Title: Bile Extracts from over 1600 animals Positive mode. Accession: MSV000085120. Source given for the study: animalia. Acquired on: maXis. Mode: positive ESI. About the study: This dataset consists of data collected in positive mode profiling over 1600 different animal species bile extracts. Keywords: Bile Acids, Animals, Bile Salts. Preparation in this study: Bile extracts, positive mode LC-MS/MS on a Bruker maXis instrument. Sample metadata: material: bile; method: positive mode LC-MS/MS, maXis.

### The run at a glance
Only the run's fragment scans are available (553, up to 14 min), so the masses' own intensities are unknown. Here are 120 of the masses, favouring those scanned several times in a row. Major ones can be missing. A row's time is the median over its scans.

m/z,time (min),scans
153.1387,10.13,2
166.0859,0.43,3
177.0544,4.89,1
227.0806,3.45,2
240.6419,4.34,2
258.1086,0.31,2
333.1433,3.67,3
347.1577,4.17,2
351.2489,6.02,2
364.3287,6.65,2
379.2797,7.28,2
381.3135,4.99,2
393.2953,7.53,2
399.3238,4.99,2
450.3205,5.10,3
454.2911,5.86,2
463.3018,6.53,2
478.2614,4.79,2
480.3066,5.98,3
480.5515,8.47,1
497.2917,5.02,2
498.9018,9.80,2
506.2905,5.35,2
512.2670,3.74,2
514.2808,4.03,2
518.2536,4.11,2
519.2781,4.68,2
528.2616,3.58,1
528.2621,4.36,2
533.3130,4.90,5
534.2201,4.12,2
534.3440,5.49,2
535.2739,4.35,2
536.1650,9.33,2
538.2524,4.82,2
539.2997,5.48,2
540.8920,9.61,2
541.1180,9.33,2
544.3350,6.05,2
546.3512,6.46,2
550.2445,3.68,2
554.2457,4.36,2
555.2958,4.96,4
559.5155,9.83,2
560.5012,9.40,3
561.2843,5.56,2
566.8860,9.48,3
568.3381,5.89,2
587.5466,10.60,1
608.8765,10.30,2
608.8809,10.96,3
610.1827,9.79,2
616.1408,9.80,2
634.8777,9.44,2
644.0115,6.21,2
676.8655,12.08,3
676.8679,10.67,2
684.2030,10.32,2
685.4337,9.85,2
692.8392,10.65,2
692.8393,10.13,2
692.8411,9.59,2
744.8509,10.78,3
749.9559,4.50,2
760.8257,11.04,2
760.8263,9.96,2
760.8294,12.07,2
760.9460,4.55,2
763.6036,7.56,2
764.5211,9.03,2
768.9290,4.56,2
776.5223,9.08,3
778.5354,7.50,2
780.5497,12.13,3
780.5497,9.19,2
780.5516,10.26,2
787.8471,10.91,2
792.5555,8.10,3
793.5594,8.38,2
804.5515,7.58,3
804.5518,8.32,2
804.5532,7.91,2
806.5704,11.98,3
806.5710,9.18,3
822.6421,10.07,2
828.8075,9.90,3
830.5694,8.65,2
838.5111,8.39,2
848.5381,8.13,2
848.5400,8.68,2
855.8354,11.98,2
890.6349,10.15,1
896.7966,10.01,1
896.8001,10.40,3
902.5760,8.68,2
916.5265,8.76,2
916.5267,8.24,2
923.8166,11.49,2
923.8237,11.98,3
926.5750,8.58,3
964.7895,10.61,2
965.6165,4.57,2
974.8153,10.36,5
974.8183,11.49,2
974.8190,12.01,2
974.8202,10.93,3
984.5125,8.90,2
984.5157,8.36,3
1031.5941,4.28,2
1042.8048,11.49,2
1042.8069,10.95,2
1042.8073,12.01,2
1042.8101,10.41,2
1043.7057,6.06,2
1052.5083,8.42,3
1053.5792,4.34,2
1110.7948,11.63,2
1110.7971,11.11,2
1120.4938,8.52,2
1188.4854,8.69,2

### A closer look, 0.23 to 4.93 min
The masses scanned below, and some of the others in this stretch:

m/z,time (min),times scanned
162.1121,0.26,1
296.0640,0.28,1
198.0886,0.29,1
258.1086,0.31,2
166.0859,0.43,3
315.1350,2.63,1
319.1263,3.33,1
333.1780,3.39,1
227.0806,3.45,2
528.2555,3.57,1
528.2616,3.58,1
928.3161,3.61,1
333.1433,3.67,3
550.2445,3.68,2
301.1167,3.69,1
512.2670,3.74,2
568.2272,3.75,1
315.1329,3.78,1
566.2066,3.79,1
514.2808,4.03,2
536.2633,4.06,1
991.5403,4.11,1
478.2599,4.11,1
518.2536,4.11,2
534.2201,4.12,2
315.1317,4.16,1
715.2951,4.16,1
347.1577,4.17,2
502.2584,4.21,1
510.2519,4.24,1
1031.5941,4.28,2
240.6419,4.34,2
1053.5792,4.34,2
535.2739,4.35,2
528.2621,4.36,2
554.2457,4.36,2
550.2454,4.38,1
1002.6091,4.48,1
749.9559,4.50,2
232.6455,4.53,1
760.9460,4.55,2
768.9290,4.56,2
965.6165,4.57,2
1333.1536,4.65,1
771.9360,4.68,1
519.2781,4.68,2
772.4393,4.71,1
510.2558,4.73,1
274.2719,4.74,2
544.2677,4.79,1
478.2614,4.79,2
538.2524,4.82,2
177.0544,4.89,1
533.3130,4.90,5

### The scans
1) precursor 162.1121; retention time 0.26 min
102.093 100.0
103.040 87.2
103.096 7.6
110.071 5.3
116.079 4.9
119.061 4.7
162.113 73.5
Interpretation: Composition C7H16NO3+; not identified further. Likely class: Organonitrogen compounds.
Assigned peaks: 102.093 C5H12NO+ (C2H4O2 lost); 103.040 C4H7O3+ (C3H9N lost); 162.113 C7H16NO3+ (precursor)

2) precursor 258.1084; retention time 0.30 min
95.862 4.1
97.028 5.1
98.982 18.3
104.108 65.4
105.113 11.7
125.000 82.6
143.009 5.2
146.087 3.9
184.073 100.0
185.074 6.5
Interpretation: Composition C8H21NO6P+; not identified further. Likely class: Glycerophospholipids.
Assigned peaks: 97.028 C5H5O2+; 104.108 C5H14NO+; 125.000 C2H6O4P+; 143.009 C2H8O5P+; 184.073 C5H15NO4P+ (C3H6O2 lost)

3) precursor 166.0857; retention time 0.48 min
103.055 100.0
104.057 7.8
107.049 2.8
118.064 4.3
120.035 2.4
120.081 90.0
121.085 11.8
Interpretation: C9H11NO2, seen as [M+H]+; assigned to Phenylalanine, NC(Cc1ccccc1)C(=O)O. Likely class: Carboxylic acids and derivatives.
Assigned peaks: 103.055 C8H7+ (CH5NO2 lost); 118.064 C8H8N+ (CH4O2 lost); 120.081 C8H10N+ phenylalanine immonium
Ranked candidates for C9H11NO2 [M+H]+: 0.92 Phenylalanine, NC(Cc1ccccc1)C(=O)O; 0.08 none of these

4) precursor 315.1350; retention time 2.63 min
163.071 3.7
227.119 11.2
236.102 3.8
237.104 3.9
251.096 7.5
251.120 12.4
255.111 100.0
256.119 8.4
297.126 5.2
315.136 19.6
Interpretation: C17H19N2O4+; most likely C17H18N2O4 as [M+H]+. No structure assigned.
Assigned peaks: 227.119 C14H15N2O+ (C3H4O3 lost); 255.111 C15H15N2O2+ (C2H4O2 lost); 297.126 C17H17N2O3+ (H2O lost); 315.136 C17H19N2O4+ (precursor)
Ranked candidates for C17H18N2O4 [M+H]+: 0.17 DMCM, CCc1c(C(=O)OC)ncc2[nH]c3cc(OC)c(OC)cc3c12; 0.83 none of these

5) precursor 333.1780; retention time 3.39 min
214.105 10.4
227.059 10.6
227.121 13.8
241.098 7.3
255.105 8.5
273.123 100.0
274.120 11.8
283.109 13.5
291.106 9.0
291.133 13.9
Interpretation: Ion formula probably C18H25N2O4+. A better scan would help confirm this.
Assigned peaks: 214.105 C10H16NO4+; 273.123 C15H17N2O3+ (C3H8O lost); 291.133 C15H19N2O4+ (C3H6 lost)

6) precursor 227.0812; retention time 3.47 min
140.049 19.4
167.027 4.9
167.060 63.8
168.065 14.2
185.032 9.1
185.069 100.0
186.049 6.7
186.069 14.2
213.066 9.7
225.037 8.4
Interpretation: Likely methyl 9H-pyrido[3,4-b]indole-3-carboxylate, COC(=O)c1cc2c(cn1)[nH]c1ccccc12 (C13H10N2O2, [M+H]+).
Assigned peaks: 140.049 C10H6N+ (C3H5NO2 lost); 167.060 C11H7N2+ (C2H4O2 lost); 185.069 C11H9N2O+ (C2H2O lost); 213.066 C12H9N2O2+ (CH2 lost)
Ranked candidates for C13H10N2O2 [M+H]+: 0.73 methyl 9H-pyrido[3,4-b]indole-3-carboxylate, COC(=O)c1cc2c(cn1)[nH]c1ccccc12; 0.08 COC(=O)c1nccc2c1[nH]c1ccccc12; 0.19 none of these

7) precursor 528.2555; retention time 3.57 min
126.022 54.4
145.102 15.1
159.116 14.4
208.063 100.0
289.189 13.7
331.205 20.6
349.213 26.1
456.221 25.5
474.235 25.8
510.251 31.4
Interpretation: Ion formula probably C26H42NO8S+. A better scan would help confirm this.
Assigned peaks: 126.022 C2H8NO3S+; 145.102 C11H13+; 159.116 C12H15+; 208.063 C7H14NO4S+; 349.213 C24H29O2+; 456.221 C26H34NO4S+; 474.235 C26H36NO5S+ (3 H2O lost); 510.251 C26H40NO7S+ (H2O lost)

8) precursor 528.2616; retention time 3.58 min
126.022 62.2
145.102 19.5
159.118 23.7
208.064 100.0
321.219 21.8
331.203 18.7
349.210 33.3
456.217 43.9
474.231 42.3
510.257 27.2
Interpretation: Ion formula probably C26H42NO8S+. Likely class: Steroids and steroid derivatives.
Assigned peaks: 126.022 C2H8NO3S+; 145.102 C11H13+; 159.118 C12H15+; 208.064 C7H14NO4S+; 321.219 C23H29O+; 331.203 C24H27O+; 456.217 C26H34NO4S+; 474.231 C26H36NO5S+ (3 H2O lost)

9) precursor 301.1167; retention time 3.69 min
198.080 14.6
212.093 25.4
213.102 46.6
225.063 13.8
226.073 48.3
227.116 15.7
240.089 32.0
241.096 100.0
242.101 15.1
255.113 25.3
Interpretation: C16H17N2O4+; most likely C16H16N2O4 as [M+H]+. No structure assigned.
Assigned peaks: 212.093 C10H14NO4+ (C6H3N lost); 213.102 C13H13N2O+ (C3H4O3 lost); 225.063 C13H9N2O2+ (C3H8O2 lost); 227.116 C14H15N2O+ (C2H2O3 lost); 241.096 C14H13N2O2+ (C2H4O2 lost); 255.113 C15H15N2O2+ (CH2O2 lost)

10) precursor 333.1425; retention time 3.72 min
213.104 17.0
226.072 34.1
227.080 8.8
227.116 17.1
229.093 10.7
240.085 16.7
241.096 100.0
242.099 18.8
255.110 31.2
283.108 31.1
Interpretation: Ion formula probably C17H21N2O5+. This ion alone may not settle the call.
Assigned peaks: 213.104 C13H13N2O+; 226.072 C10H12NO5+; 227.080 C13H11N2O2+; 227.116 C14H15N2O+; 240.085 C11H14NO5+ (C6H7N lost); 241.096 C14H13N2O2+ (C3H8O3 lost); 283.108 C16H15N2O3+

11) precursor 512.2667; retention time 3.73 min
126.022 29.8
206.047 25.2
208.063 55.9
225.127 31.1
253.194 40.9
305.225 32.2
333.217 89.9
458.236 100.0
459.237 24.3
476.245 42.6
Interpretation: Composition C26H42NO7S+; not identified further. Likely class: Steroids and steroid derivatives.
Assigned peaks: 126.022 C2H8NO3S+; 206.047 C7H12NO4S+; 208.063 C7H14NO4S+; 225.127 C16H17O+; 253.194 C19H25+; 305.225 C23H29+; 458.236 C26H36NO4S+ (3 H2O lost); 476.245 C26H38NO5S+ (2 H2O lost)

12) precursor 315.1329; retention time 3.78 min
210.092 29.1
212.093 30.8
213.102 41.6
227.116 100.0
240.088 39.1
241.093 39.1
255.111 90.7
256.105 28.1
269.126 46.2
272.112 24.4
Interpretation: C17H19N2O4+; most likely C17H18N2O4 as [M+H]+. No structure assigned.
Assigned peaks: 210.092 C14H12NO+; 212.093 C10H14NO4+; 213.102 C13H13N2O+; 227.116 C14H15N2O+ (C3H4O3 lost); 255.111 C15H15N2O2+ (C2H4O2 lost); 269.126 C16H17N2O2+ (CH2O2 lost)

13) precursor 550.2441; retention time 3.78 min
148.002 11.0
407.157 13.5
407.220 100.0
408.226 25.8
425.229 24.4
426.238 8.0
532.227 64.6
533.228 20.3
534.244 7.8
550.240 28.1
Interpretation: C26H41NNaO8S+; most likely C26H41NO8S as [M+Na]+. No structure assigned.
Assigned peaks: 532.227 C26H39NNaO7S+ (H2O lost); 550.240 C26H41NNaO8S+ (precursor)

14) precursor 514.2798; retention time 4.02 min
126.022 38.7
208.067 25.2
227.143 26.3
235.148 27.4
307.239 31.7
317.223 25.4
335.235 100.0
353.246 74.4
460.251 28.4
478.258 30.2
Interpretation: C26H44NO7S+; most likely C26H43NO7S as [M+H]+. No structure assigned. Likely class: Steroids and steroid derivatives.
Assigned peaks: 126.022 C2H8NO3S+; 235.148 C18H19+; 307.239 C23H31+; 317.223 C24H29+; 335.235 C24H31O+; 460.251 C26H38NO4S+ (3 H2O lost); 478.258 C26H40NO5S+ (2 H2O lost)
Ranked candidates for C26H43NO7S [M+H]+: 0.17 7-oxo-taurodeoxycholate, CC(CCC(=O)NCCS(=O)(=O)O)C1CCC2C3C(=O)CC4CC(O)CCC4(C)C3CC(O)C12C; 0.83 none of these

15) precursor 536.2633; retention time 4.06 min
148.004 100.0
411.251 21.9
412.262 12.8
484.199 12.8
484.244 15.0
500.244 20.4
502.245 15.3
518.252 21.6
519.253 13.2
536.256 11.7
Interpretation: Comes out with scan 14, and together they fit one molecule, C26H43NO7S, as [M+H]+ there and [M+Na]+ here. The ion is then C26H43NNaO7S+.
Assigned peaks: 518.252 C26H41NNaO6S+ (H2O lost)

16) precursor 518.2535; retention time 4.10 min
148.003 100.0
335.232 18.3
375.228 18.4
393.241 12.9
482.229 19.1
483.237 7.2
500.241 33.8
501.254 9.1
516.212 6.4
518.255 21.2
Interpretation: Level 3: related to the [M+Na]+ ion of Taurodeoxycholic acid, CC(CCC(=O)NCCS(=O)(=O)O)C1CCC2C3CCC4CC(O)CCC4(C)C3CC(O)C12C, with -H4 (-4.0313 Da). Likely C26H41NO6S, observed as [M+Na]+. The formula is firmer than the structure.
Assigned peaks: 335.232 C22H32NaO+; 500.241 C26H39NNaO5S+ (H2O lost); 518.255 C26H41NNaO6S+ (precursor)

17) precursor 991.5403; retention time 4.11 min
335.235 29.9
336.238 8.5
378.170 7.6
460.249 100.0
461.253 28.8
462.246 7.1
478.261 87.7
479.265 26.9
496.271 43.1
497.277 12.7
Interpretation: Comes out with scan 16, and together they fit one molecule, C26H41NO6S, as [M+Na]+ there and [2M+H]+ here. That would make the ion C52H83N2O12S2+.

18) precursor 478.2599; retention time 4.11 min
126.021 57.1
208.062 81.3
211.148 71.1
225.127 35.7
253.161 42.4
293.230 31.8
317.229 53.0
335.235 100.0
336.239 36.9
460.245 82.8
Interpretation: Comes out with scan 14, and together they fit one molecule, C26H43NO7S, as [M+H]+ there and [M+H-2H2O]+ here. So this ion is probably C26H40NO5S+.
Assigned peaks: 126.021 C2H8NO3S+; 211.148 C16H19+; 225.127 C16H17O+; 335.235 C24H31O+

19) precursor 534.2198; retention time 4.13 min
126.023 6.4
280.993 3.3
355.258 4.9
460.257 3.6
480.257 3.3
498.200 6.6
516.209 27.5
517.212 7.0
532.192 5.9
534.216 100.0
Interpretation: Formula candidates: C27H33N3NaO7+ 0.28. Precursor loses H2O to 516.209, 2 H2O to 498.200.

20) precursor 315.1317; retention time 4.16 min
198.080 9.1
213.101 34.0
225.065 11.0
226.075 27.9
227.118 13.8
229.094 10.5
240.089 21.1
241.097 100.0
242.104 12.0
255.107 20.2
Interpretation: C17H19N2O4+; most likely C17H18N2O4 as [M+H]+. No structure assigned.
Assigned peaks: 213.101 C13H13N2O+; 225.065 C13H9N2O2+ (C4H10O2 lost); 227.118 C14H15N2O+ (C3H4O3 lost); 241.097 C14H13N2O2+ (C3H6O2 lost)

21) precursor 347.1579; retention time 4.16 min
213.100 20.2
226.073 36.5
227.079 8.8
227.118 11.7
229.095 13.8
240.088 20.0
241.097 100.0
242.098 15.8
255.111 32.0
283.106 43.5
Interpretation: C18H23N2O5+; most likely C18H22N2O5 as [M+H]+. No structure assigned.
Assigned peaks: 226.073 C10H12NO5+; 227.118 C14H15N2O+; 229.095 C13H13N2O2+; 240.088 C11H14NO5+; 241.097 C14H13N2O2+; 255.111 C15H15N2O2+ (C3H8O3 lost); 283.106 C16H15N2O3+

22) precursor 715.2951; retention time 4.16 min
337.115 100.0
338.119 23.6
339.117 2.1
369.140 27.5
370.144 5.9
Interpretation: Elutes with scan 21, and the two masses fit one molecule, C18H22N2O5, as [M+H]+ there and [2M+Na]+ here. Going by this scan only: Formula candidates: C37H47O14+ 0.19.

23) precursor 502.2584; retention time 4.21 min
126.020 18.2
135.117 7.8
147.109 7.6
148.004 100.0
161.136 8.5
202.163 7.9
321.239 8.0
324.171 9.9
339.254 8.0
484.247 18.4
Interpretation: Ion formula probably C26H41NNaO5S+.
Assigned peaks: 135.117 C10H15+; 161.136 C9H21S+; 202.163 C11H24NS+; 484.247 C26H39NNaO4S+ (H2O lost)

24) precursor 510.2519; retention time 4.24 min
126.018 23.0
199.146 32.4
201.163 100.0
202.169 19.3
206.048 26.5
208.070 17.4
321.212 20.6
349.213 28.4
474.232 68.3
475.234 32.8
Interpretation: Precursor loses 2 H2O to 474.232.

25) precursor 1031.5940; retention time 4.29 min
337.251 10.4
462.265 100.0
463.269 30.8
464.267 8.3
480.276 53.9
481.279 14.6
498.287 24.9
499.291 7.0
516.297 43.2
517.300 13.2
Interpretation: Composition C52H91N2O14S2+; not identified further. Likely class: Steroids and steroid derivatives.

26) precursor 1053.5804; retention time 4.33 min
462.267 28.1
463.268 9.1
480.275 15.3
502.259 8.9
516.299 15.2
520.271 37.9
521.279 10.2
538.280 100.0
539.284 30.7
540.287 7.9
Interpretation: Composition C52H90N2NaO14S2+; not identified further. Some main peaks are unassigned, so the spectrum may be mixed.

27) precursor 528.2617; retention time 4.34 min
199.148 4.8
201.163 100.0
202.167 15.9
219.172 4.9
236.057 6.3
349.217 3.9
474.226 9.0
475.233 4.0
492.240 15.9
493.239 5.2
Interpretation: C26H42NO8S+; most likely C26H41NO8S as [M+H]+. No structure assigned. Likely class: Steroids and steroid derivatives. A better scan would help confirm this.
Assigned peaks: 199.148 C15H19+; 201.163 C15H21+; 219.172 C15H23O+; 474.226 C26H36NO5S+ (3 H2O lost); 492.240 C26H38NO6S+ (2 H2O lost)

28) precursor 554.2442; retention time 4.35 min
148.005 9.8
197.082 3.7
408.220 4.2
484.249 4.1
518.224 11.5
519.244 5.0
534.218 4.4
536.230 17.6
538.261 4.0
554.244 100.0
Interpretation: Ion formula probably C29H36N3O8+. A better scan would help confirm this.

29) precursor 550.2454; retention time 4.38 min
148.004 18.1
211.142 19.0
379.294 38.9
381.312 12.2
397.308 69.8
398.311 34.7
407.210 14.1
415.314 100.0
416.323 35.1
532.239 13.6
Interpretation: Appears at about the same time as scan 27, and the two masses fit one molecule, C26H41NO8S, as [M+H]+ there and [M+Na]+ here. So this ion is probably C26H41NNaO8S+.

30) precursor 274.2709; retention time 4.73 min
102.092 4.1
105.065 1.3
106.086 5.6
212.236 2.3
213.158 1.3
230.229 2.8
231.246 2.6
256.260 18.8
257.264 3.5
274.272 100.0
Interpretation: Composition C16H36NO2+; not identified further. A better scan would help confirm this.

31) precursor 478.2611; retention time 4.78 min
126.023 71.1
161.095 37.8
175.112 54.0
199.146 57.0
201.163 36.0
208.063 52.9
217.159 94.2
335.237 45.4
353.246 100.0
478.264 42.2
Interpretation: C26H40NO5S+; most likely C26H39NO5S as [M+H]+. No structure assigned. Likely class: Steroids and steroid derivatives.
Assigned peaks: 126.023 C2H8NO3S+; 161.095 C11H13O+; 175.112 C12H15O+; 199.146 C15H19+; 201.163 C15H21+; 208.063 C7H14NO4S+; 217.159 C15H21O+; 353.246 C24H33O2+; 478.264 C26H40NO5S+ (precursor)
Ranked candidates: 0.17 CC(CCC(=O)NCCS(=O)(=O)O)C1CCC2C3C=CC4=CC(=O)CCC4(C)C3CCC12C as [M+H]+ (in silico); 0.06 CC(CCC(=O)NCCS(=O)(=O)O)C1CCC2C3C(O)CC4=CC(=O)CCC4(C)C3CCC12C as [M+H-H2O]+; 0.77 none of these

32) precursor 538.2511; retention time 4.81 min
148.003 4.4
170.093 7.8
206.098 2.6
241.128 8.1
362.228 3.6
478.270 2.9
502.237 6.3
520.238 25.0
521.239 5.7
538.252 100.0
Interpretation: Formula candidates: C29H36N3O7+ 0.14. Precursor loses H2O to 520.238.

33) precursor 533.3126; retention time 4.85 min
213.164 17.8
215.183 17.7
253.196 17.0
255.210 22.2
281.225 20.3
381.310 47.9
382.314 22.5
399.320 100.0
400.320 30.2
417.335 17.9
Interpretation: Composition C27H49O8S+; not identified further.

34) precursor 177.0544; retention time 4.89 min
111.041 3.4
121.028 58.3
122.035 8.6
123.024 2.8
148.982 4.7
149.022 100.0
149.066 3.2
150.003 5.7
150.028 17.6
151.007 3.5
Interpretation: Composition C10H9O3+; not identified further. Likely class: Benzene and substituted derivatives.
Assigned peaks: 121.028 C7H5O2+ (C3H4O lost); 149.022 C8H5O3+ (C2H4 lost)

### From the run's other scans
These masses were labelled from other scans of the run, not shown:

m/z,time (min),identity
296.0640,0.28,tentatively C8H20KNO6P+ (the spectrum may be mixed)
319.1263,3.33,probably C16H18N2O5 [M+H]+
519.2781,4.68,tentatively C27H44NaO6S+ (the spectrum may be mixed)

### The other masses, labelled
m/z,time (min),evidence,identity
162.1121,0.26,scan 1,C7H16NO3+
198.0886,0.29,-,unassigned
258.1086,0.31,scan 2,C8H21NO6P+
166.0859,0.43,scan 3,"Phenylalanine, C9H11NO2 [M+H]+"
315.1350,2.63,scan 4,probably C17H18N2O4 [M+H]+
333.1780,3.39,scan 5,tentatively C18H25N2O4+
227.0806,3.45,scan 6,"likely methyl 9H-pyrido[3,4-b]indole-3-carboxylate, C13H10N2O2 [M+H]+"
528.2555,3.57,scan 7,tentatively C26H42NO8S+
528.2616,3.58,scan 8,tentatively C26H42NO8S+
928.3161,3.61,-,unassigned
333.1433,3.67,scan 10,tentatively C17H21N2O5+
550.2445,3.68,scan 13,probably C26H41NO8S [M+Na]+
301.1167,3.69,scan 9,probably C16H16N2O4 [M+H]+
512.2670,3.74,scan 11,C26H42NO7S+
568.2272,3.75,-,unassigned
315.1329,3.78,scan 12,probably C17H18N2O4 [M+H]+
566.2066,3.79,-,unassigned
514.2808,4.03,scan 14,probably C26H43NO7S [M+H]+
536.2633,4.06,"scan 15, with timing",probably [M+Na]+ of the molecule that gives 514.2808 (C26H43NO7S)
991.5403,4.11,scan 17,tentatively C52H83N2O12S2+
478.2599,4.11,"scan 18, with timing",probably [M+H-2H2O]+ of the molecule that gives 514.2808 (C26H43NO7S)
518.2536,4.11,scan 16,probably C26H41NO6S [M+Na]+
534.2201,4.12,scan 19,unassigned
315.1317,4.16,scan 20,probably C17H18N2O4 [M+H]+
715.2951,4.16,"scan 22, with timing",probably [2M+Na]+ of the molecule that gives 347.1577 (C18H22N2O5)
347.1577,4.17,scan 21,probably C18H22N2O5 [M+H]+
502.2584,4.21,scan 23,tentatively C26H41NNaO5S+
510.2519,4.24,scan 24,unassigned
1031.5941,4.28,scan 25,C52H91N2O14S2+
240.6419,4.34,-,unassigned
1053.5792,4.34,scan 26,probably C52H90N2NaO14S2+ (the spectrum may be mixed)
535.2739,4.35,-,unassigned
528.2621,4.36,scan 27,probably C26H41NO8S [M+H]+
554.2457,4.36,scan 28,tentatively C29H36N3O8+
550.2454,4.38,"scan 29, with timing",probably [M+Na]+ of the molecule that gives 528.2621 (C26H41NO8S)
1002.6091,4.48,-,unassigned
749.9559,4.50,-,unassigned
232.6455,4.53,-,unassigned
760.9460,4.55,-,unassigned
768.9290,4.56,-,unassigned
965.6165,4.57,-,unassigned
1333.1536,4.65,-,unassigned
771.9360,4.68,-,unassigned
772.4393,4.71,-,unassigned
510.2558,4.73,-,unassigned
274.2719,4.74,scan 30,probably C16H36NO2+
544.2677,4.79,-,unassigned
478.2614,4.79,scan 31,probably C26H39NO5S [M+H]+
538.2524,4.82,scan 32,unassigned
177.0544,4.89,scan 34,C10H9O3+
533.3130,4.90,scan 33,probably C27H49O8S+

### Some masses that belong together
- At 4.03 min, 3 masses probably come from one molecule, C26H43NO7S: 514.2808 [M+H]+, 536.2633 [M+Na]+ and 478.2599 [M+H-2H2O]+.
- At 4.17 min, 2 masses probably come from one molecule, C18H22N2O5: 347.1577 [M+H]+ and 715.2951 [2M+Na]+.
- At 4.36 min, 2 masses probably come from one molecule, C26H41NO8S: 528.2621 [M+H]+ and 550.2454 [M+Na]+.